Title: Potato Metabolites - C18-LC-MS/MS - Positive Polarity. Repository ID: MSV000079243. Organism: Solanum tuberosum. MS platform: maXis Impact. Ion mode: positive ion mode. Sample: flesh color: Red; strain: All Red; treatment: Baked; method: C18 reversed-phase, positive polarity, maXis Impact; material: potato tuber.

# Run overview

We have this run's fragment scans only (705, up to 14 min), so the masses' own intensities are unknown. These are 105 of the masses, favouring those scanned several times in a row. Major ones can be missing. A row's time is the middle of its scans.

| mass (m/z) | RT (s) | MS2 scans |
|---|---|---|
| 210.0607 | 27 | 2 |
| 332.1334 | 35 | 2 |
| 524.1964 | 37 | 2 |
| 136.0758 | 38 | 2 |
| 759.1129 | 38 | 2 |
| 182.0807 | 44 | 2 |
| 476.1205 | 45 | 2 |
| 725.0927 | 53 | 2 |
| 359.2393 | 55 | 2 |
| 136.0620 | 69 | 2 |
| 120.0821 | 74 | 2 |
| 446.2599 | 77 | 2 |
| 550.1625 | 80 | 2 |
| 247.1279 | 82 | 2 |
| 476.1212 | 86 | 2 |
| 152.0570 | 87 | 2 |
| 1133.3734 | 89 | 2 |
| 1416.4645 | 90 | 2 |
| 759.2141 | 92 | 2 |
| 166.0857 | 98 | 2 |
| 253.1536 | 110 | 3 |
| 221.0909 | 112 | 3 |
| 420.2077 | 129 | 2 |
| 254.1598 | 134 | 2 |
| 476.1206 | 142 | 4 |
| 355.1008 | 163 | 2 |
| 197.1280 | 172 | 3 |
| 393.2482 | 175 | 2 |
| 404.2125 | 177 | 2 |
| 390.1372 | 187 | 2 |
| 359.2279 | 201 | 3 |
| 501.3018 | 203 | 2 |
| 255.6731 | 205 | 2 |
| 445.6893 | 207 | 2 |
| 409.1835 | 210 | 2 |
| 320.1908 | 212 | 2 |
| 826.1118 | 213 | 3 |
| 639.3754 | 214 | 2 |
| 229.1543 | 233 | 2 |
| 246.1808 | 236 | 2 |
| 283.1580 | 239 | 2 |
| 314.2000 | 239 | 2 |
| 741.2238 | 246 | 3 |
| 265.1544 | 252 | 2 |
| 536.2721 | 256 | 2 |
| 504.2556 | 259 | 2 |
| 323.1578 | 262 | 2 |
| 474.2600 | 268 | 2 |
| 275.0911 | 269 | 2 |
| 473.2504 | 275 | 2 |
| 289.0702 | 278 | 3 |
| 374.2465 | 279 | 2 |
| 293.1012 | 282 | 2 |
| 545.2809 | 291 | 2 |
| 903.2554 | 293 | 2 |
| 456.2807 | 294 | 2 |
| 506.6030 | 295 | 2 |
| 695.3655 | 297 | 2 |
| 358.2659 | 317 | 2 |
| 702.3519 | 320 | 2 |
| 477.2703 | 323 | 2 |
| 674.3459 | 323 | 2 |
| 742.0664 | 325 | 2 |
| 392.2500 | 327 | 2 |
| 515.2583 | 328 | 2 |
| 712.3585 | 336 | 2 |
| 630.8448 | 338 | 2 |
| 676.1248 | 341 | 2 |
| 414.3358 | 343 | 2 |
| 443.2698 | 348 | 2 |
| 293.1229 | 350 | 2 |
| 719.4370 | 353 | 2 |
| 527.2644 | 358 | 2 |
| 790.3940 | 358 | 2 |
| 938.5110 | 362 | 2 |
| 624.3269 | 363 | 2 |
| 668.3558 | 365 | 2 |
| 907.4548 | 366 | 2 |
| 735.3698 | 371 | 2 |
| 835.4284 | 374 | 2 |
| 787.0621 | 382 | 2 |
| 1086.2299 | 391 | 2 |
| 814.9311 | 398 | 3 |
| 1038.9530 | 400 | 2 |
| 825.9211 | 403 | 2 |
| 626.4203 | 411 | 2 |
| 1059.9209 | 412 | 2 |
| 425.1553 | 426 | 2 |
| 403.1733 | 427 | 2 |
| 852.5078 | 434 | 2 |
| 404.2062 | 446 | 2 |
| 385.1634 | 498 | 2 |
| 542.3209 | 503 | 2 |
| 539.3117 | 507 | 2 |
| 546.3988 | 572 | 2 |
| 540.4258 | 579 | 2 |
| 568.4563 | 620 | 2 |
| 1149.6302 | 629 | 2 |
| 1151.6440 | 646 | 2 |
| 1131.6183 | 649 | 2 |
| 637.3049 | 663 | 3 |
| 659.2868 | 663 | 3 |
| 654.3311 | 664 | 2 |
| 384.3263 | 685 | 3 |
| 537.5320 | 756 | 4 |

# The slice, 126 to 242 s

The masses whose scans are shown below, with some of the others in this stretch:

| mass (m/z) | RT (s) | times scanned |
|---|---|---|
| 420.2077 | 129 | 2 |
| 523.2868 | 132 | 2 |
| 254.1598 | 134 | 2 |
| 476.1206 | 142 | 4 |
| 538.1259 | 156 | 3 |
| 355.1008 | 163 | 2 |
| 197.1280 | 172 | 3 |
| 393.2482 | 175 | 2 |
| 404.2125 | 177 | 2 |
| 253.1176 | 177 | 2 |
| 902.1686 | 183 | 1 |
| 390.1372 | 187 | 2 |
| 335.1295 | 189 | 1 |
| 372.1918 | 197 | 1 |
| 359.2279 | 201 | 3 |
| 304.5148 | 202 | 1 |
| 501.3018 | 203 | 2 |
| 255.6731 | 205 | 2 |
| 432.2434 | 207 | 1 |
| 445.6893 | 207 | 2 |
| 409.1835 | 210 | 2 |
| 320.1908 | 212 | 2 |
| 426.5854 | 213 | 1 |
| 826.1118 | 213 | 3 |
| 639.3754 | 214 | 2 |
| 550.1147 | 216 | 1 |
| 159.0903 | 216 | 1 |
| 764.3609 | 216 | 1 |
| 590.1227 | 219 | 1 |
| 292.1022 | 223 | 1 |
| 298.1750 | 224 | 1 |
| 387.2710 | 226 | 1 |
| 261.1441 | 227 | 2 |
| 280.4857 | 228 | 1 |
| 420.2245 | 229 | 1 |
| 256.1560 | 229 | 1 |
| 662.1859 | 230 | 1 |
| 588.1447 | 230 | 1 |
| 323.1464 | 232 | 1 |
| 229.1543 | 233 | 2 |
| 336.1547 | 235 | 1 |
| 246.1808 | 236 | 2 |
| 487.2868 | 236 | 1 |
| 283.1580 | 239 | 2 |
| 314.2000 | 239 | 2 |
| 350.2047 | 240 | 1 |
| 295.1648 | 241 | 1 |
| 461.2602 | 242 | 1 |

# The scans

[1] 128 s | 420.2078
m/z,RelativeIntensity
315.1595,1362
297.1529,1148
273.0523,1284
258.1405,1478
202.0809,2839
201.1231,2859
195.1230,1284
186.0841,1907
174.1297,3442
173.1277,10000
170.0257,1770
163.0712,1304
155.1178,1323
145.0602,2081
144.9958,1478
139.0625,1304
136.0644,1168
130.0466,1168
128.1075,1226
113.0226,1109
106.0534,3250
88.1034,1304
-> Low-mass fragments fit 145.0602 C5H9N2O3+, 128.1075 C7H14NO+. Formula: undetermined. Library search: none.

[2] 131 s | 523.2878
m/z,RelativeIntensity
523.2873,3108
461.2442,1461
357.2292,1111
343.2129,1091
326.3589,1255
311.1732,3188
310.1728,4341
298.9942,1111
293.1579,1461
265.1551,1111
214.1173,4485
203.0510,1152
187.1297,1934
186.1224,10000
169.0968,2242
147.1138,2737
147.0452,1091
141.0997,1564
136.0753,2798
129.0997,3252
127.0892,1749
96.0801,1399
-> Ion C24H39N6O7+, likely [M+H]+ of C24H38N6O7; structure open. Class: Polypeptides. A better scan would help confirm this.
Possible structures for C24H38N6O7 [M+H]+ (probability):
  CC(C)C(NC(=O)C(N)CC(N)=O)C(=O)NC(Cc1ccc(O)cc1)C(=O)NC(CCCCN)C(=O)O (in silico) 17%
  other 83%
Annotated peaks:
  523.2873: precursor
  310.1728: C10H24N5O6+
  265.1551: C14H21N2O3+
  214.1173: C9H16N3O3+
  187.1297: C6H15N6O+
  186.1224: C8H16N3O2+
  169.0968: C8H13N2O2+
  147.1138: C6H15N2O2+
  136.0753: C8H10NO+
  96.0801: C6H10N+

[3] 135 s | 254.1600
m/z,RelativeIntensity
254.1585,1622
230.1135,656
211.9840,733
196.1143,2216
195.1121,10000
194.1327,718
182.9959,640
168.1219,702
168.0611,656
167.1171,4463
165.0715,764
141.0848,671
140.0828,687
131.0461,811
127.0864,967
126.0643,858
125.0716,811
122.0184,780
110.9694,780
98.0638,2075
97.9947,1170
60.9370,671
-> [M+H]+ of C11H19N5O2; a weak lead is Verpacamide A, NC(N)=NCCCC1NC(=O)C2CCCN2C1=O or something close to it. A better scan would help confirm this.
Annotated peaks:
  254.1585: precursor
  195.1121: C10H15N2O2+ (CH5N3 lost)
  167.1171: C9H15N2O+ (C2H5N3O lost)
  127.0864: C6H11N2O+
  125.0716: C6H9N2O+

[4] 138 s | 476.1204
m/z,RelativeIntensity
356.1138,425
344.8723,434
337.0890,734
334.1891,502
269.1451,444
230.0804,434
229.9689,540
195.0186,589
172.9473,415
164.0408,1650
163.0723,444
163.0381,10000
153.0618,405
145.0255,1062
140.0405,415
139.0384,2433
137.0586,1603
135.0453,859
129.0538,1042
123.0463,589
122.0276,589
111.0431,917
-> Ion formula probably C19H26NO11S+. A better scan would help confirm this.
Annotated peaks:
  356.1138: C16H22NO6S+
  337.0890: C16H17O8+
  230.0804: C13H12NO3+
  163.0381: C9H7O3+
  139.0384: C7H7O3+
  137.0586: C8H9O2+
  129.0538: C6H9O3+
  123.0463: C4H11O2S+
  122.0276: C3H8NO2S+
  111.0431: C6H7O2+

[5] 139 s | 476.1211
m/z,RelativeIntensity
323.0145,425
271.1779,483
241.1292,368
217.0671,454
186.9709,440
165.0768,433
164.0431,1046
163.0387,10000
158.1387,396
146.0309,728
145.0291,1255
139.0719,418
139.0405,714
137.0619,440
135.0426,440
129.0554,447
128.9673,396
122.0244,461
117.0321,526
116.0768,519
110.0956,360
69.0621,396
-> Ion formula probably C19H26NO11S+. A better scan would help confirm this.
Annotated peaks:
  217.0671: C13H13OS+
  165.0768: C6H13O5+
  163.0387: C9H7O3+
  145.0291: C9H5O2+
  137.0619: C5H13O2S+
  135.0426: C8H7O2+
  129.0554: C6H9O3+
  122.0244: C6H4NO2+
  117.0321: C8H5O+

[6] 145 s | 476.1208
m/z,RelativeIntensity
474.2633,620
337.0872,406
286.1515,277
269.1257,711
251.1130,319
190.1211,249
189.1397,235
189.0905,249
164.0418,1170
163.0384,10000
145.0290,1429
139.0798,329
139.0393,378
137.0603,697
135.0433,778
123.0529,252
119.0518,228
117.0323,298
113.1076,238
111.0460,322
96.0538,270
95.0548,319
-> Ion formula probably C19H26NO11S+.
Annotated peaks:
  163.0384: C9H7O3+
  145.0290: C9H5O2+
  137.0603: C8H9O2+
  135.0433: C8H7O2+

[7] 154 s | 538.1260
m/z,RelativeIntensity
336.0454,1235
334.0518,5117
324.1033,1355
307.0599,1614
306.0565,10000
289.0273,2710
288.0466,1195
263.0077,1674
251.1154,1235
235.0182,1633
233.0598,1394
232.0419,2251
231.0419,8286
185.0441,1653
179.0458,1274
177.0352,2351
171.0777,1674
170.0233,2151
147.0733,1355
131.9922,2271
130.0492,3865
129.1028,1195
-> Low-mass fragments fit 130.0492 C5H8NO3+. Formula: undetermined. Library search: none.

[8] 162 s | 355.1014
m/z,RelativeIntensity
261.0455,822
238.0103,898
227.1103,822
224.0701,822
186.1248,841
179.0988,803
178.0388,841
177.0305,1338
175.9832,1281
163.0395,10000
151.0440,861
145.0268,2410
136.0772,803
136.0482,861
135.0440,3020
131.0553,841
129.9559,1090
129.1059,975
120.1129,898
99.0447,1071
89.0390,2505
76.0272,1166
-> [M+H]+ of C16H18O9; a weak lead is Chlorogenic Acid, O=C(C=Cc1ccc(O)c(O)c1)OC1CC(O)(C(=O)O)CC(O)C1O or something close to it.
Possible structures for C16H18O9 [M+H]+ (probability):
  Chlorogenic Acid, O=C(C=Cc1ccc(O)c(O)c1)OC1CC(O)(C(=O)O)CC(O)C1O 10%
  other 90%
Annotated peaks:
  163.0395: C9H7O3+
  135.0440: C8H7O2+
  99.0447: C5H7O2+
  89.0390: C7H5+

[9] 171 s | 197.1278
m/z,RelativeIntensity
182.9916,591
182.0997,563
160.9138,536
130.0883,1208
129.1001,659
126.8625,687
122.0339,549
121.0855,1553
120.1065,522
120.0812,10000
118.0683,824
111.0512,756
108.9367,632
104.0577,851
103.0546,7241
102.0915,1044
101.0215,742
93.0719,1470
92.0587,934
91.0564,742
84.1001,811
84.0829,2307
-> Ion formula probably C10H17N2O2+. A better scan would help confirm this.
Annotated peaks:
  103.0546: C8H7+
  102.0915: C5H12NO+ (C5H5NO lost)

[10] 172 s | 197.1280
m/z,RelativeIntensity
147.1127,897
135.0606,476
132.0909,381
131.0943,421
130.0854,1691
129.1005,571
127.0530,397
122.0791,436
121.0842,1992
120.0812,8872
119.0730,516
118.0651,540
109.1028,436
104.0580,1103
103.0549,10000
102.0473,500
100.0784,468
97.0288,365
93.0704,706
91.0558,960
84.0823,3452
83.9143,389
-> [M+NH4]+ of C10H13NO2; a weak lead is Methyl l-phenylalaninate, COC(=O)C(N)Cc1ccccc1 or something close to it.
Possible structures for C10H13NO2 [M+NH4]+ (probability):
  Methyl l-phenylalaninate, COC(=O)C(N)Cc1ccccc1 41%
  N-(2-hydroxy-2-phenylethyl)acetamide, CC(=O)NCC(O)c1ccccc1 4%
  other 55%
Annotated peaks:
  147.1127: C6H15N2O2+ (C4H2 lost)
  130.0854: C6H12NO2+ (C4H5N lost)
  118.0651: C8H8N+
  103.0549: C8H7+
  93.0704: C7H9+

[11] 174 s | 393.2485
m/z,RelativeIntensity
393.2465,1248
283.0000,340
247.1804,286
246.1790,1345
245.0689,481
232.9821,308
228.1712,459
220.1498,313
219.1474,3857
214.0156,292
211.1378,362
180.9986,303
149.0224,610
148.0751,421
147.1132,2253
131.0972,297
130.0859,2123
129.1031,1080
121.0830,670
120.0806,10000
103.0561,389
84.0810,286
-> [M+H]+ of C20H32N4O4; a weak lead is phenylalanylvalyllysine, CC(C)C(NC(=O)C(N)Cc1ccccc1)C(=O)NC(CCCCN)C(=O)O or something close to it. Class: Polypeptides.
Possible structures for C20H32N4O4 [M+H]+ (probability):
  phenylalanylvalyllysine, CC(C)C(NC(=O)C(N)Cc1ccccc1)C(=O)NC(CCCCN)C(=O)O 42%
  other 58%
Annotated peaks:
  393.2465: precursor
  246.1790: C11H24N3O3+
  228.1712: C11H22N3O2+
  219.1474: C13H19N2O+
  149.0224: C8H5O3+
  148.0751: C9H10NO+
  147.1132: C6H15N2O2+
  130.0859: C6H12NO2+

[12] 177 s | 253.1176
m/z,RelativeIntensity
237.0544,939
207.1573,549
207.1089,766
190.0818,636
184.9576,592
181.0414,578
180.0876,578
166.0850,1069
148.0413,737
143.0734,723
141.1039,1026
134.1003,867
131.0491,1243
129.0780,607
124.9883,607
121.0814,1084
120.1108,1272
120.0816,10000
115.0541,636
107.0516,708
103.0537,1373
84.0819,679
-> Ion C12H17N2O4+, likely [M+H]+ of C12H16N2O4; structure open. Class: Carboxylic acids and derivatives.
Annotated peaks:
  166.0850: C9H12NO2+ (C3H5NO2 lost)
  131.0491: C9H7O+
  115.0541: C9H7+
  103.0537: C8H7+
  84.0819: C5H10N+

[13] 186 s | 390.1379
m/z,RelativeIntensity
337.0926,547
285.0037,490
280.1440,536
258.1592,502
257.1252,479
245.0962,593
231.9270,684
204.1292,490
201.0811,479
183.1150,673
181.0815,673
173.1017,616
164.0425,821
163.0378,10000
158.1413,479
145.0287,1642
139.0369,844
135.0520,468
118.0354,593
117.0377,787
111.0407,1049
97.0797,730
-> Ion C16H24NO10+, likely [M+NH4]+ of C16H20O10; structure open. A better scan would help confirm this.
Annotated peaks:
  337.0926: C16H17O8+ (2 H2O + NH3 lost)
  163.0378: C9H7O3+
  145.0287: C9H5O2+

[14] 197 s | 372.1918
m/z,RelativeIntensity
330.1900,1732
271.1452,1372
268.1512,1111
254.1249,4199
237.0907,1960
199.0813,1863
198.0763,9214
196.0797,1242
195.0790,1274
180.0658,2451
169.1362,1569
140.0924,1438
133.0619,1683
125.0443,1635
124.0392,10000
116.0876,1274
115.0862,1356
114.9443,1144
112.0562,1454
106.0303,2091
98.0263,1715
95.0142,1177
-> Ion formula probably C20H26N3O4+.
Annotated peaks:
  271.1452: C16H19N2O2+
  254.1249: C12H18N2O4+•
  237.0907: C16H13O2+
  198.0763: C9H12NO4+
  180.0658: C9H10NO3+
  124.0392: C6H6NO2+
  115.0862: C5H11N2O+

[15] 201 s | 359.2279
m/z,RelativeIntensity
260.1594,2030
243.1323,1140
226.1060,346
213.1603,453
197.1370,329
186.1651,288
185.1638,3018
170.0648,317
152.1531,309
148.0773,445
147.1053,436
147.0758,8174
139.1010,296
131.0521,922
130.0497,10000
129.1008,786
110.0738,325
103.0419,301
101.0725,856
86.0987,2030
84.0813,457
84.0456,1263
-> [M+H]+ of C16H30N4O5; a weak lead is Val-Ile-Gln, CCC(C)C(NC(=O)C(N)C(C)C)C(=O)NC(CCC(N)=O)C(=O)O or something close to it. Class: Polypeptides.
Annotated peaks:
  260.1594: C11H22N3O4+ (C5H9NO lost)
  243.1323: C11H19N2O4+
  213.1603: C11H21N2O2+
  185.1638: C10H21N2O+
  147.0758: C5H11N2O3+
  130.0497: C5H8NO3+
  84.0813: C5H10N+

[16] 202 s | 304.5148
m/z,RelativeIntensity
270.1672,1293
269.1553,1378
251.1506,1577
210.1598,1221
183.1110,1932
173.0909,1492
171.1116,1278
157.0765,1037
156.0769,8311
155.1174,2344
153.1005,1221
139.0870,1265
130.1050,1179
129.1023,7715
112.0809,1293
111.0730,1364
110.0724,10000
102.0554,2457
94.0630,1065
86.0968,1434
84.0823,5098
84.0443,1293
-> Low-mass fragments fit 102.0554 C4H8NO2+, 86.0968 C5H12N+, 84.0443 C4H6NO+. Formula: undetermined. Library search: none.

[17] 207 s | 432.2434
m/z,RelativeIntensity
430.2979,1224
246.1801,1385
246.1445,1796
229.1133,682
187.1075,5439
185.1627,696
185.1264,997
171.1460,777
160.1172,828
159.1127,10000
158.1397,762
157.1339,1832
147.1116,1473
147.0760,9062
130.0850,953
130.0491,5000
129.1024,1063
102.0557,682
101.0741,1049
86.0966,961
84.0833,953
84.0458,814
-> Ion C18H34N5O7+, likely [M+H]+ of C18H33N5O7; structure open. A better scan would help confirm this.
Possible structures for C18H33N5O7 [M+H]+ (probability):
  CC(C)CC(NC(=O)C(C)NC(=O)C(N)CCC(N)=O)C(=O)NC(C(=O)O)C(C)O (in silico) 10%
  CCC(C)C(NC(=O)C(C)NC(=O)C(N)CCC(N)=O)C(=O)NC(C(=O)O)C(C)O (in silico) 3%
  other 87%
Annotated peaks:
  246.1801: C11H24N3O3+
  246.1445: C10H20N3O4+
  229.1133: C5H17N4O6+
  187.1075: C8H15N2O3+
  159.1127: C7H15N2O2+
  157.1339: C8H17N2O+
  147.1116: C6H15N2O2+
  147.0760: C5H11N2O3+
  130.0491: C5H8NO3+
  102.0557: C4H8NO2+
  86.0966: C5H12N+

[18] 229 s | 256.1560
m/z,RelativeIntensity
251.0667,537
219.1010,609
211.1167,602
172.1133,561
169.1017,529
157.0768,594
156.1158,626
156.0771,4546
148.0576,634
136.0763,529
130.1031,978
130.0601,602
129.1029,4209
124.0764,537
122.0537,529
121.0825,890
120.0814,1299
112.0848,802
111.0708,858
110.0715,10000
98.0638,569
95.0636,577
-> Low-mass fragments fit 136.0763 C8H10NO+, 124.0764 C7H10NO+. Formula: undetermined. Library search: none.

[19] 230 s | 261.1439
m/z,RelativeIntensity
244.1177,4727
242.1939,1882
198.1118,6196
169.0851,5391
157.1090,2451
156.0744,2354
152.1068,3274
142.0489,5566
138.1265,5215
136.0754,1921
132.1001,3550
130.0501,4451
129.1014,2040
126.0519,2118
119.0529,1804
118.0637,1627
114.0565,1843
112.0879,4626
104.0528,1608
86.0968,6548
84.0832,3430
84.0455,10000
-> Composition C11H21N2O5+; not identified further. Class: Carboxylic acids and derivatives.
Annotated peaks:
  244.1177: C11H18NO5+ (NH3 lost)
  198.1118: C10H16NO3+ (CH5NO2 lost)
  169.0851: C9H13O3+ (C2H8N2O2 lost)
  152.1068: C9H14NO+
  142.0489: C6H8NO3+
  138.1265: C9H16N+
  136.0754: C8H10NO+
  130.0501: C5H8NO3+
  118.0637: C8H8N+
  86.0968: C5H12N+

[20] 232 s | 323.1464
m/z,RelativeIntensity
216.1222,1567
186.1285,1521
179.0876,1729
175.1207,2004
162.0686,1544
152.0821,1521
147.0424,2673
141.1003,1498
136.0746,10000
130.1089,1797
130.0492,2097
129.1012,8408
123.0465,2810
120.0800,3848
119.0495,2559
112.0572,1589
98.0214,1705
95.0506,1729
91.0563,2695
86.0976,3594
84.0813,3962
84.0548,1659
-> Low-mass fragments fit 130.0492 C5H8NO3+, 84.0813 C5H10N+, 84.0548 C3H6N3+. Formula: undetermined. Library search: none.

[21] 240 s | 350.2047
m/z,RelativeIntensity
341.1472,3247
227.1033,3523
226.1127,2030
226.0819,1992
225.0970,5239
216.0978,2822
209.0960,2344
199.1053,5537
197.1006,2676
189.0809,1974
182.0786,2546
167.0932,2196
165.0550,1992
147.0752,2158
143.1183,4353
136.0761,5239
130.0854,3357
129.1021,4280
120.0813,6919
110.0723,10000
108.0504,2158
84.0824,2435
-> Low-mass fragments fit 147.0752 C5H11N2O3+, 143.1183 C7H15N2O+, 136.0761 C8H10NO+. Formula: undetermined. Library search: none.

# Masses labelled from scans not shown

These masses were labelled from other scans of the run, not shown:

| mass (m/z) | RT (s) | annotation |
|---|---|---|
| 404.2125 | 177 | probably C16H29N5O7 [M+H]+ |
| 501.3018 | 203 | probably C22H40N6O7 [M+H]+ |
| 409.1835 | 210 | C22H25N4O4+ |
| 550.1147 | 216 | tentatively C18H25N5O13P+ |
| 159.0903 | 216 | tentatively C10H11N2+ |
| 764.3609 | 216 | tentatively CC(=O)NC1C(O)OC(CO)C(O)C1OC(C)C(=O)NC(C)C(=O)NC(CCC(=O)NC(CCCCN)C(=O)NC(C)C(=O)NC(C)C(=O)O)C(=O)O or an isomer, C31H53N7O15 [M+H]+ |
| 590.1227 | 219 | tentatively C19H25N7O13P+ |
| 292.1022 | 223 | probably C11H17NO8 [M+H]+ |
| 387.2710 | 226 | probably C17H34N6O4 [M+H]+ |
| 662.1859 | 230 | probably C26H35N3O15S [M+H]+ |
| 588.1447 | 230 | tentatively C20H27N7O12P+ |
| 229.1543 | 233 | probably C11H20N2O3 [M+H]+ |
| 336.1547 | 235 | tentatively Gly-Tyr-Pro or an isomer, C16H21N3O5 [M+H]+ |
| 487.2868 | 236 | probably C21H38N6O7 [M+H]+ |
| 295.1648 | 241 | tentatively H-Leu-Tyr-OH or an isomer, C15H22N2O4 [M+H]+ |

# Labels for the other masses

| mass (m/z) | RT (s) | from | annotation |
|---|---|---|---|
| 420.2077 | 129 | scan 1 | not assigned |
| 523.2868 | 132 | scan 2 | probably C24H38N6O7 [M+H]+ |
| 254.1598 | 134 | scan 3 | tentatively Verpacamide A or an isomer, C11H19N5O2 [M+H]+ |
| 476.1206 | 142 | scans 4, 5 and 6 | tentatively C19H26NO11S+ |
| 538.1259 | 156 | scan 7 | not assigned |
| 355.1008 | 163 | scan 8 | tentatively Chlorogenic Acid or an isomer, C16H18O9 [M+H]+ |
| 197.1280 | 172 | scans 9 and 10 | tentatively Methyl l-phenylalaninate or an isomer, C10H13NO2 [M+NH4]+ |
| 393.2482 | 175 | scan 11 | tentatively phenylalanylvalyllysine or an isomer, C20H32N4O4 [M+H]+ |
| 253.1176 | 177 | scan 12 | probably C12H16N2O4 [M+H]+ |
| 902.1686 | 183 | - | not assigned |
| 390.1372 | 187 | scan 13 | probably C16H20O10 [M+NH4]+ |
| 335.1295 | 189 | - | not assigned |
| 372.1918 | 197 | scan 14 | tentatively C20H26N3O4+ |
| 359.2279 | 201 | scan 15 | tentatively Val-Ile-Gln or an isomer, C16H30N4O5 [M+H]+ |
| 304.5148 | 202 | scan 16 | not assigned |
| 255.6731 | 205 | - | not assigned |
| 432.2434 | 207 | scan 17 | probably C18H33N5O7 [M+H]+ |
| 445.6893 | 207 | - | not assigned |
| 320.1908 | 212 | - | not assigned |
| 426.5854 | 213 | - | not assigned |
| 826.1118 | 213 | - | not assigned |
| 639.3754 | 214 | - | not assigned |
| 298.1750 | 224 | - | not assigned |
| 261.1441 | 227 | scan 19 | C11H21N2O5+ |
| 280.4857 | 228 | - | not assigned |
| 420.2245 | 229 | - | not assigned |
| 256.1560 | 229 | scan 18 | not assigned |
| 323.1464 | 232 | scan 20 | not assigned |
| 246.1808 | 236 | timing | probably [M+NH4]+ of the molecule that gives 229.1543 (C11H20N2O3) |
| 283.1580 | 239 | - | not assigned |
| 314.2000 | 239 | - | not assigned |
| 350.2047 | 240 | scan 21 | not assigned |
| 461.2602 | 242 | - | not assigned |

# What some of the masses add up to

- At 233 s, 2 masses probably come from one molecule, C11H20N2O3: 229.1543 [M+H]+ and 246.1808 [M+NH4]+.